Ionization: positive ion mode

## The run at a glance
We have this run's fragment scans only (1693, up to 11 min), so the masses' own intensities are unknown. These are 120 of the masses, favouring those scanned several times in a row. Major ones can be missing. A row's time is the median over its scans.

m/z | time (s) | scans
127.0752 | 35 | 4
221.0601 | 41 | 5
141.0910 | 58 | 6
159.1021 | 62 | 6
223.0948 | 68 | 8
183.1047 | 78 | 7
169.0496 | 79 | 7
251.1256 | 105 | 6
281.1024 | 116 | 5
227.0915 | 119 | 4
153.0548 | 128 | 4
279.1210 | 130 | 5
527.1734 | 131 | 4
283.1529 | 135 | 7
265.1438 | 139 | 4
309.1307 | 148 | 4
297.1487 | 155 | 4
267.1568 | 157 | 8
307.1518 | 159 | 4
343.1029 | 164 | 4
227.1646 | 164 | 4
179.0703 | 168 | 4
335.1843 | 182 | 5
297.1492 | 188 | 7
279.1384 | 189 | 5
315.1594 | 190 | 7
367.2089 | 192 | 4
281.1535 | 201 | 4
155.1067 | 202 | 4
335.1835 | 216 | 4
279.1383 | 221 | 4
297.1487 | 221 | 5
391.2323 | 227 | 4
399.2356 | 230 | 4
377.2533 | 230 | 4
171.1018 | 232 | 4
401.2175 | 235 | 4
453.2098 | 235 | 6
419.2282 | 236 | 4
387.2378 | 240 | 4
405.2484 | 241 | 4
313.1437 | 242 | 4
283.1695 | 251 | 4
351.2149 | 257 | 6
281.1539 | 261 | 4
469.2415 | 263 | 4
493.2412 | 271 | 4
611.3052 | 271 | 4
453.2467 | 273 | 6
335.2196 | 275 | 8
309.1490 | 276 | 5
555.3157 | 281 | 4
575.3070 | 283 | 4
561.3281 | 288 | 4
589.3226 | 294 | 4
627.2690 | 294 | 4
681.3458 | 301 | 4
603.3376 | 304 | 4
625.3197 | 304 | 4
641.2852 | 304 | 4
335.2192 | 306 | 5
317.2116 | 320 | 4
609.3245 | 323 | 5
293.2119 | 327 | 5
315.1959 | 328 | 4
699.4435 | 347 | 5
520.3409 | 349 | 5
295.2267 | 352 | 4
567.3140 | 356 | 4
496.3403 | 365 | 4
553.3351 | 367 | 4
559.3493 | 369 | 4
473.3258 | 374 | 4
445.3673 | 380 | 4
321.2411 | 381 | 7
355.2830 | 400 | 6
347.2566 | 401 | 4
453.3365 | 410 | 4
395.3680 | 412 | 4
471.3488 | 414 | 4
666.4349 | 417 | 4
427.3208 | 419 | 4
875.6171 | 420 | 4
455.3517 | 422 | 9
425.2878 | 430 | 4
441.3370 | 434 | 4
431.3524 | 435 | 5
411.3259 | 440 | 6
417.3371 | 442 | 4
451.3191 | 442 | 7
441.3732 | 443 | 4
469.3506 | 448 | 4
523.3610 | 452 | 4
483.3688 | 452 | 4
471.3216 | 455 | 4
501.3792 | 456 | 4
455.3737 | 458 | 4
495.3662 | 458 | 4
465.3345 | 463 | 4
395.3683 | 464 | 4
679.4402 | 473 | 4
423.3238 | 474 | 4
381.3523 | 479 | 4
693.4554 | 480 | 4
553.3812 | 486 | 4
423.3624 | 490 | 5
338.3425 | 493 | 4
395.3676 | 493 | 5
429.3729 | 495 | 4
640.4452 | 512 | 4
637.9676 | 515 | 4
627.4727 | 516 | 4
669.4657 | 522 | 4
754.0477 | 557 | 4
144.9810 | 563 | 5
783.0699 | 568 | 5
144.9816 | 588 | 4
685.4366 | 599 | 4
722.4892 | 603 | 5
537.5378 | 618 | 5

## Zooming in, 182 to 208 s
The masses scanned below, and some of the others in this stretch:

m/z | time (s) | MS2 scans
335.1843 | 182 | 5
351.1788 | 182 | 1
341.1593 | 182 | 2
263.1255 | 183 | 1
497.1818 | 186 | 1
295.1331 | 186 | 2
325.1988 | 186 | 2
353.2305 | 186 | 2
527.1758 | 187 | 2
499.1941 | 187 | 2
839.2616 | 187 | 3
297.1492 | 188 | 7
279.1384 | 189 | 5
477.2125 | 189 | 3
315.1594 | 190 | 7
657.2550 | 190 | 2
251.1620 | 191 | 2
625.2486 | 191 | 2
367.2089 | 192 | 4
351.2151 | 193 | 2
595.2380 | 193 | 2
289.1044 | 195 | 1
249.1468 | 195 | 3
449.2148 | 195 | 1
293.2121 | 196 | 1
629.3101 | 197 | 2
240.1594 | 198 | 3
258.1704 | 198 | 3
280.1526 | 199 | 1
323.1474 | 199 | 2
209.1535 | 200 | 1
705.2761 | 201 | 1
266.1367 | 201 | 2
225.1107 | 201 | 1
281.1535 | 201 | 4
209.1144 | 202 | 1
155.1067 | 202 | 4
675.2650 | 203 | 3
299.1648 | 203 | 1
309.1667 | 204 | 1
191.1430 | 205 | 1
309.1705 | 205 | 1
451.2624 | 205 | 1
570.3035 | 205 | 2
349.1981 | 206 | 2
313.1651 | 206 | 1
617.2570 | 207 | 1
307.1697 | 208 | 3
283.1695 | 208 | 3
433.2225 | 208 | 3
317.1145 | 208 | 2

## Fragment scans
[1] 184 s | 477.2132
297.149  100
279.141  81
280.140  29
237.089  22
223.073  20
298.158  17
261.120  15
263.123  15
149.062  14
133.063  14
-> The ion is C25H33O9+. A better scan would help confirm this.

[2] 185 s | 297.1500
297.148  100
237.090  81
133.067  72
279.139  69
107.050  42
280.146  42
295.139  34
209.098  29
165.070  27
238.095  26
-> The ion is C19H21O3+. A better scan would help confirm this.

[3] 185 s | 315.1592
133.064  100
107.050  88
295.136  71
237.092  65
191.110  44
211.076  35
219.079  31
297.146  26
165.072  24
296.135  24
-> C19H23O4+; most likely C19H22O4 as [M+H]+. No structure assigned.

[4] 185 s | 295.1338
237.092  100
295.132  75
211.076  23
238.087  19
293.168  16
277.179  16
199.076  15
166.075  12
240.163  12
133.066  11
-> Tentative composition C19H19O3+. A better scan would help confirm this.

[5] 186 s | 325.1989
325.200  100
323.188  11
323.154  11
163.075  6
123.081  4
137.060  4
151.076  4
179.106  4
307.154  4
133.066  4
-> Fragments with one fitting formula: 123.081 C8H11O+. No confident formula. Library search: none.

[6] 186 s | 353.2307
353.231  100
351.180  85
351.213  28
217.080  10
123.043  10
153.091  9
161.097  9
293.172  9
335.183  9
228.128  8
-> Tentative composition C20H33O5+. A better scan would help confirm this.

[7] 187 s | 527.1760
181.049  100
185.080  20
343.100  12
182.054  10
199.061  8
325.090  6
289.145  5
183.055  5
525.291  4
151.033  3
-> C24H31O13+; most likely C24H30O13 as [M+H]+. No structure assigned. A better scan would help confirm this.
Candidates for C24H30O13 [M+H]+, with the chance of each: 0.19 COc1cc(C(=O)OCC2OC(Oc3cc(OC)c(OC)c(OC)c3)C(O)C(O)C2O)cc(OC)c1O; 0.03 COc1cc(OC)c(OC2OC(COC(=O)c3cc(OC)c(O)c(OC)c3)C(O)C(O)C2O)c(OC)c1 (in silico); 0.78 something else
Assigned peaks: m/z 181.049 C9H9O4+; m/z 185.080 C9H13O4+; m/z 325.090 C15H17O8+

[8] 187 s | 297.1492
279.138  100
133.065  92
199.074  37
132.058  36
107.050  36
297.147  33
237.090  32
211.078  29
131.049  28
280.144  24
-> Comes out with scan 3, and together they fit one molecule, C19H22O4, as [M+H]+ there and [M+H-H2O]+ here. The ion is then C19H21O3+.
Assigned peaks: m/z 131.049 C9H7O+; m/z 132.058 C9H8O+•; m/z 133.065 C9H9O+; m/z 237.090 C16H13O2+ loss of C3H8O; m/z 279.138 C19H19O2+ loss of H2O; m/z 297.147 precursor

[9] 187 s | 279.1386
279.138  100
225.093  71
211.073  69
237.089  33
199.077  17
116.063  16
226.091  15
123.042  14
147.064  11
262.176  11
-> Elutes with scan 3, and the two masses fit one molecule, C19H22O4, as [M+H]+ there and [M+H-2H2O]+ here. That would make the ion C19H19O2+.

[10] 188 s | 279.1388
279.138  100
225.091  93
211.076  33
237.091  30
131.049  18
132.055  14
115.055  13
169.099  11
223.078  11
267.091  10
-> Elutes with scan 3, and together they fit one molecule, C19H22O4, as [M+H]+ there and [M+H-2H2O]+ here. That would make the ion C19H19O2+.
Assigned peaks: m/z 115.055 C9H7+; m/z 131.049 C9H7O+; m/z 211.076 C14H11O2+ loss of C5H8; m/z 225.091 C15H13O2+ loss of C4H6; m/z 237.091 C16H13O2+ loss of C3H6; m/z 279.138 precursor

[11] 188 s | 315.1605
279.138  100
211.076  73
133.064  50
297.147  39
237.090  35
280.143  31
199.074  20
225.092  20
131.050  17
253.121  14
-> [M+H]+ of C19H22O4; a weak lead is Oc1ccc2cc1Oc1ccc(cc1)CCC(O)CC(O)CC2 or something close to it.
Candidates for C19H22O4 [M+H]+, with the chance of each: 0.16 Oc1ccc2cc1Oc1ccc(cc1)CCC(O)CC(O)CC2; 0.04 Oc1ccc2cc1Oc1ccc(cc1)CCCCC(O)C(O)C2 (in silico); 0.04 Oc1ccc2cc1Oc1ccc(cc1)C(O)CCCC(O)CC2; 0.03 Oc1ccc2cc1Oc1ccc(cc1)C(O)CC(O)CCCC2; 0.73 something else
Assigned peaks: m/z 131.050 C9H7O+; m/z 133.064 C9H9O+; m/z 199.074 C13H11O2+; m/z 211.076 C14H11O2+; m/z 237.090 C16H13O2+; m/z 253.121 C17H17O2+ loss of C2H6O2; m/z 279.138 C19H19O2+ loss of 2 H2O; m/z 297.147 C19H21O3+ loss of H2O

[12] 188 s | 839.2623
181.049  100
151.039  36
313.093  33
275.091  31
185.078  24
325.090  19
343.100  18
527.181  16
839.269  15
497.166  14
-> C38H47O21+; most likely C38H46O21 as [M+H]+. No structure assigned. A better scan would help confirm this.
Assigned peaks: m/z 151.039 C8H7O3+; m/z 181.049 C9H9O4+; m/z 275.091 C15H15O5+; m/z 325.090 C15H17O8+; m/z 497.166 C23H29O12+; m/z 527.181 C17H35O18+; m/z 839.269 precursor

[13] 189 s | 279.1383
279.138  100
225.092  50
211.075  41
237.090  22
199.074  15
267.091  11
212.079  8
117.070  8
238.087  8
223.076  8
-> Appears at about the same time as scan 11, and the two masses fit one molecule, C19H22O4, as [M+H]+ there and [M+H-2H2O]+ here. The ion is then C19H19O2+.

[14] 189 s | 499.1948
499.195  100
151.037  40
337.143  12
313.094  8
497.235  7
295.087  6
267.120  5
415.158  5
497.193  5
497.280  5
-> Tentative composition C25H32NaO9+. A better scan would help confirm this.
Assigned peaks: m/z 151.037 C6H8NaO3+; m/z 267.120 C12H20NaO5+; m/z 337.143 C21H21O4+; m/z 499.195 precursor

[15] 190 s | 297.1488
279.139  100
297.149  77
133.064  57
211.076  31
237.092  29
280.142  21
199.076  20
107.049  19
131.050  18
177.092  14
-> Appears at about the same time as scan 11, and the two masses fit one molecule, C19H22O4, as [M+H]+ there and [M+H-H2O]+ here. So this ion is probably C19H21O3+.
Assigned peaks: m/z 107.049 C7H7O+; m/z 133.064 C9H9O+; m/z 177.092 C11H13O2+; m/z 279.139 C19H19O2+ loss of H2O; m/z 297.149 precursor

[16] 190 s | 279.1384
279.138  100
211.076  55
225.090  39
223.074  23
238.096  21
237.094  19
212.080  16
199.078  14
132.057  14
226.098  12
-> Appears at about the same time as scan 11, and together they fit one molecule, C19H22O4, as [M+H]+ there and [M+H-2H2O]+ here. The ion is then C19H19O2+.

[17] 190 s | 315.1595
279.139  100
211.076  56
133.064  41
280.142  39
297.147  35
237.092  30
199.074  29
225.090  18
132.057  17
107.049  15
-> [M+H]+ of C19H22O4; a weak lead is Oc1ccc2cc1Oc1ccc(cc1)CCC(O)CC(O)CC2 or something close to it.
Candidates for C19H22O4 [M+H]+, with the chance of each: 0.16 Oc1ccc2cc1Oc1ccc(cc1)CCC(O)CC(O)CC2; 0.04 Oc1ccc2cc1Oc1ccc(cc1)CCCCC(O)C(O)C2 (in silico); 0.04 Oc1ccc2cc1Oc1ccc(cc1)C(O)CCCC(O)CC2; 0.03 Oc1ccc2cc1Oc1ccc(cc1)C(O)CC(O)CCCC2; 0.73 something else
Assigned peaks: m/z 107.049 C7H7O+; m/z 132.057 C9H8O+•; m/z 133.064 C9H9O+; m/z 199.074 C13H11O2+; m/z 211.076 C14H11O2+; m/z 225.090 C15H13O2+ loss of C4H10O2; m/z 279.139 C19H19O2+ loss of 2 H2O; m/z 297.147 C19H21O3+ loss of H2O

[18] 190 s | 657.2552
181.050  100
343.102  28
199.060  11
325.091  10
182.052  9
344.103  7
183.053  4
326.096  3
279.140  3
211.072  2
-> Tentative composition C34H41O13+.
Assigned peaks: m/z 181.050 C9H9O4+; m/z 199.060 C9H11O5+; m/z 325.091 C15H17O8+; m/z 343.102 C15H19O9+

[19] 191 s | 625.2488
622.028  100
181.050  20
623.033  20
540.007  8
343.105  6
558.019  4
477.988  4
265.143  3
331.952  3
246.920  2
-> Tentative composition C30H41O14+. Much of the strong signal is not assigned to this ion.

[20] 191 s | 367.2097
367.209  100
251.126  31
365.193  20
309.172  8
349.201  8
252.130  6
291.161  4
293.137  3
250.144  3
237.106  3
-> Tentative composition C18H32NaO6+. A better scan would help confirm this.

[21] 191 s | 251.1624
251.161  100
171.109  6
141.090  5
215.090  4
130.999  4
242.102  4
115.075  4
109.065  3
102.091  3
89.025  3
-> Tentative composition C13H24NaO3+. A better scan would help confirm this.

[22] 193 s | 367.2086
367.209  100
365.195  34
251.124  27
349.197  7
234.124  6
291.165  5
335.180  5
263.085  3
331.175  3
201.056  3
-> Tentative composition C18H32NaO6+.

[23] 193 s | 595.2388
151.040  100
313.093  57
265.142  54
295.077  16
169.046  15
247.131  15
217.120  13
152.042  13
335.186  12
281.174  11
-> The ion is C29H39O13+. A better scan would help confirm this.

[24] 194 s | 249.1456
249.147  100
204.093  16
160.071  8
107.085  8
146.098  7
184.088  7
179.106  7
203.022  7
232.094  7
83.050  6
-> Fragments with one fitting formula: 107.085 C8H11+. No confident formula. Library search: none.

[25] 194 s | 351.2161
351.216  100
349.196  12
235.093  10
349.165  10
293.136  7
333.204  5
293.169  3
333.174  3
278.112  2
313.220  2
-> Tentative composition C20H31O5+.

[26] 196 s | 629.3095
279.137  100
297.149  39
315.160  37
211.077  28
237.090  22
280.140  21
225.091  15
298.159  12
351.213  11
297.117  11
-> The ion is C38H45O8+. A better scan would help confirm this.
Assigned peaks: m/z 225.091 C15H13O2+; m/z 237.090 C16H13O2+; m/z 279.137 C19H19O2+; m/z 297.149 C19H21O3+

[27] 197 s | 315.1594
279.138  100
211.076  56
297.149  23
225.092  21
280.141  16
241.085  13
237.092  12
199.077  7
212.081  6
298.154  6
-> [M+H]+ of C19H22O4; a weak lead is Oc1ccc2cc1Oc1ccc(cc1)CCC(O)CC(O)CC2 or something close to it.
Candidates for C19H22O4 [M+H]+, with the chance of each: 0.17 Oc1ccc2cc1Oc1ccc(cc1)CCC(O)CC(O)CC2; 0.04 Oc1ccc2cc1Oc1ccc(cc1)CCCCC(O)C(O)C2 (in silico); 0.04 Oc1ccc2cc1Oc1ccc(cc1)C(O)CCCC(O)CC2; 0.03 Oc1ccc2cc1Oc1ccc(cc1)C(O)CC(O)CCCC2; 0.72 something else
Assigned peaks: m/z 211.076 C14H11O2+; m/z 225.092 C15H13O2+ loss of C4H10O2; m/z 241.085 C15H13O3+ loss of C4H10O; m/z 279.138 C19H19O2+ loss of 2 H2O; m/z 297.149 C19H21O3+ loss of H2O

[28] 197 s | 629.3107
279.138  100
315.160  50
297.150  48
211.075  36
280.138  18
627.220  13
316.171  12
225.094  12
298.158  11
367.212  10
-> The ion is C38H45O8+. A better scan would help confirm this.
Assigned peaks: m/z 211.075 C14H11O2+; m/z 279.138 C19H19O2+; m/z 315.160 C19H23O4+; m/z 367.212 C20H31O6+

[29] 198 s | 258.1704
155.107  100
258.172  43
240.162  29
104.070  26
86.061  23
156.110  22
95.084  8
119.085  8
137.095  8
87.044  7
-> C13H24NO4+; most likely C13H23NO4 as [M+H]+. No structure assigned. A better scan would help confirm this.
Assigned peaks: m/z 87.044 C4H7O2+; m/z 104.070 C4H10NO2+; m/z 119.085 C9H11+; m/z 137.095 C9H13O+; m/z 155.107 C9H15O2+; m/z 258.172 precursor

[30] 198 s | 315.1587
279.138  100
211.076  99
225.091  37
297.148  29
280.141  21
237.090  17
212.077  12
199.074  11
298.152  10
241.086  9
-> [M+H]+ of C19H22O4; a weak lead is Oc1ccc2cc1Oc1ccc(cc1)CCC(O)CC(O)CC2 or something close to it.
Candidates for C19H22O4 [M+H]+, with the chance of each: 0.17 Oc1ccc2cc1Oc1ccc(cc1)CCC(O)CC(O)CC2; 0.04 Oc1ccc2cc1Oc1ccc(cc1)CCCCC(O)C(O)C2 (in silico); 0.04 Oc1ccc2cc1Oc1ccc(cc1)C(O)CCCC(O)CC2; 0.03 Oc1ccc2cc1Oc1ccc(cc1)C(O)CC(O)CCCC2; 0.72 something else
Assigned peaks: m/z 211.076 C14H11O2+; m/z 225.091 C15H13O2+ loss of C4H10O2; m/z 237.090 C16H13O2+; m/z 241.086 C15H13O3+ loss of C4H10O; m/z 279.138 C19H19O2+ loss of 2 H2O; m/z 297.148 C19H21O3+ loss of H2O

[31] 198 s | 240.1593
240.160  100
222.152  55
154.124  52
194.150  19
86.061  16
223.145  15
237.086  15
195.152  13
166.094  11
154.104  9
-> Tentative composition C13H22NO3+.

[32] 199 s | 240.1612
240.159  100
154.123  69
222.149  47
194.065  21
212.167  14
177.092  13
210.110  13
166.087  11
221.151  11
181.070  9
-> Losses from the precursor: CO to 212.167. Fragments with one fitting formula: 154.123 C9H16NO+. No confident formula. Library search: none.

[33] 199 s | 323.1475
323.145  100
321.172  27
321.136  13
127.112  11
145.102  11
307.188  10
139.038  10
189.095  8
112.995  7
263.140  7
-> Fragments with one fitting formula: 127.112 C8H15O+. No confident formula. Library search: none.

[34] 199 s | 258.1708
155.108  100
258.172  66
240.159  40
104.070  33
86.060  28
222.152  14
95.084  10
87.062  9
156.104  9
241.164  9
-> Fragments with one fitting formula: 104.070 C4H10NO2+, 86.060 C4H8NO+. No confident formula. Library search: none.

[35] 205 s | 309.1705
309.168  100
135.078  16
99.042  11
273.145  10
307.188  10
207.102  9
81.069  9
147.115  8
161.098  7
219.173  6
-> No confident formula. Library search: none.

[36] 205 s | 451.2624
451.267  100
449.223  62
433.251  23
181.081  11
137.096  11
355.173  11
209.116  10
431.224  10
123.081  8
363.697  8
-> Losses from the precursor: H2O to 433.251. Fragments with one fitting formula: 137.096 C9H13O+, 123.081 C8H11O+. No confident formula. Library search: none.

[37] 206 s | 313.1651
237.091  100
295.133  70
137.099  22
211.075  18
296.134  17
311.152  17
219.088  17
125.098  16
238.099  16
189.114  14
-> Tentative composition C16H25O6+. A better scan would help confirm this. Much of the strong signal is not assigned to this ion.

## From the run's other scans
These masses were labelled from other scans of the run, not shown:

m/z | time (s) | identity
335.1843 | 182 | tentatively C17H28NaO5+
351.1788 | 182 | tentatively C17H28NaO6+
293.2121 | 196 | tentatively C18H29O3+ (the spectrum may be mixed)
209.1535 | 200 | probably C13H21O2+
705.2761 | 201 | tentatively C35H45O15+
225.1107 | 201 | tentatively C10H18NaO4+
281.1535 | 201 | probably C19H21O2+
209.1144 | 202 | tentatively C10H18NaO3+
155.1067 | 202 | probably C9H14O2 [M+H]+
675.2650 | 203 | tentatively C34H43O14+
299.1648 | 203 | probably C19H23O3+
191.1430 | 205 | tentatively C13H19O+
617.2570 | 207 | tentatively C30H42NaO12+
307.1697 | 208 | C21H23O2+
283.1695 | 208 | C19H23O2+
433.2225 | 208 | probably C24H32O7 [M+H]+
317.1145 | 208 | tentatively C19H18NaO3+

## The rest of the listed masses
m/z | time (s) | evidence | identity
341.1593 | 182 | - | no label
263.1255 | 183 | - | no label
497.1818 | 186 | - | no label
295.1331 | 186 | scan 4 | tentatively C19H19O3+
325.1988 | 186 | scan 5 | no label
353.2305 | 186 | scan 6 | tentatively C20H33O5+
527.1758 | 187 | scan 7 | probably C24H30O13 [M+H]+
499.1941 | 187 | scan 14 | tentatively C25H32NaO9+
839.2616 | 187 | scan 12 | probably C38H46O21 [M+H]+
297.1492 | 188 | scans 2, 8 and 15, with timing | probably [M+H-H2O]+ of the molecule that gives 315.1594 (tentatively Oc1ccc2cc1Oc1ccc(cc1)CCC(O)CC(O)CC2 or an isomer)
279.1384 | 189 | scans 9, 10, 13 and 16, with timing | probably [M+H-2H2O]+ of the molecule that gives 315.1594 (tentatively Oc1ccc2cc1Oc1ccc(cc1)CCC(O)CC(O)CC2 or an isomer)
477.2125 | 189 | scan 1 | probably C25H33O9+
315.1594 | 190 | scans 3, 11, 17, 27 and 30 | tentatively Oc1ccc2cc1Oc1ccc(cc1)CCC(O)CC(O)CC2 or an isomer, C19H22O4 [M+H]+
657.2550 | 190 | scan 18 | tentatively C34H41O13+
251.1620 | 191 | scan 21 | tentatively C13H24NaO3+
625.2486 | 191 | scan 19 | tentatively C30H41O14+ (the spectrum may be mixed)
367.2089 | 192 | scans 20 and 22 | tentatively C18H32NaO6+
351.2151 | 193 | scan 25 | tentatively C20H31O5+
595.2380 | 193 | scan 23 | probably C29H39O13+
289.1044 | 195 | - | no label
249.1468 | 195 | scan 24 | no label
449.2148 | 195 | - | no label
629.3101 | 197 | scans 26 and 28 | probably C38H45O8+
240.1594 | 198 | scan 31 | tentatively C13H22NO3+
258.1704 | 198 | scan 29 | probably C13H23NO4 [M+H]+
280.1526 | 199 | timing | probably [M+Na]+ of the molecule that gives 258.1704 (C13H23NO4)
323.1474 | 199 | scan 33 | no label
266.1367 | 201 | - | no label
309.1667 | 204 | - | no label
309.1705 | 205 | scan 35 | no label
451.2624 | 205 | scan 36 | no label
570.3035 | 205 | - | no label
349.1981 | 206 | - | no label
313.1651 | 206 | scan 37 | tentatively C16H25O6+ (the spectrum may be mixed)

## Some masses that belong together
- At 190 s, 3 masses probably come from one molecule, tentatively Oc1ccc2cc1Oc1ccc(cc1)CCC(O)CC(O)CC2 or an isomer (C19H22O4): 315.1594 [M+H]+, 297.1492 [M+H-H2O]+ and 279.1384 [M+H-2H2O]+.
- At 198 s, 2 masses probably come from one molecule, C13H23NO4: 258.1704 [M+H]+ and 280.1526 [M+Na]+.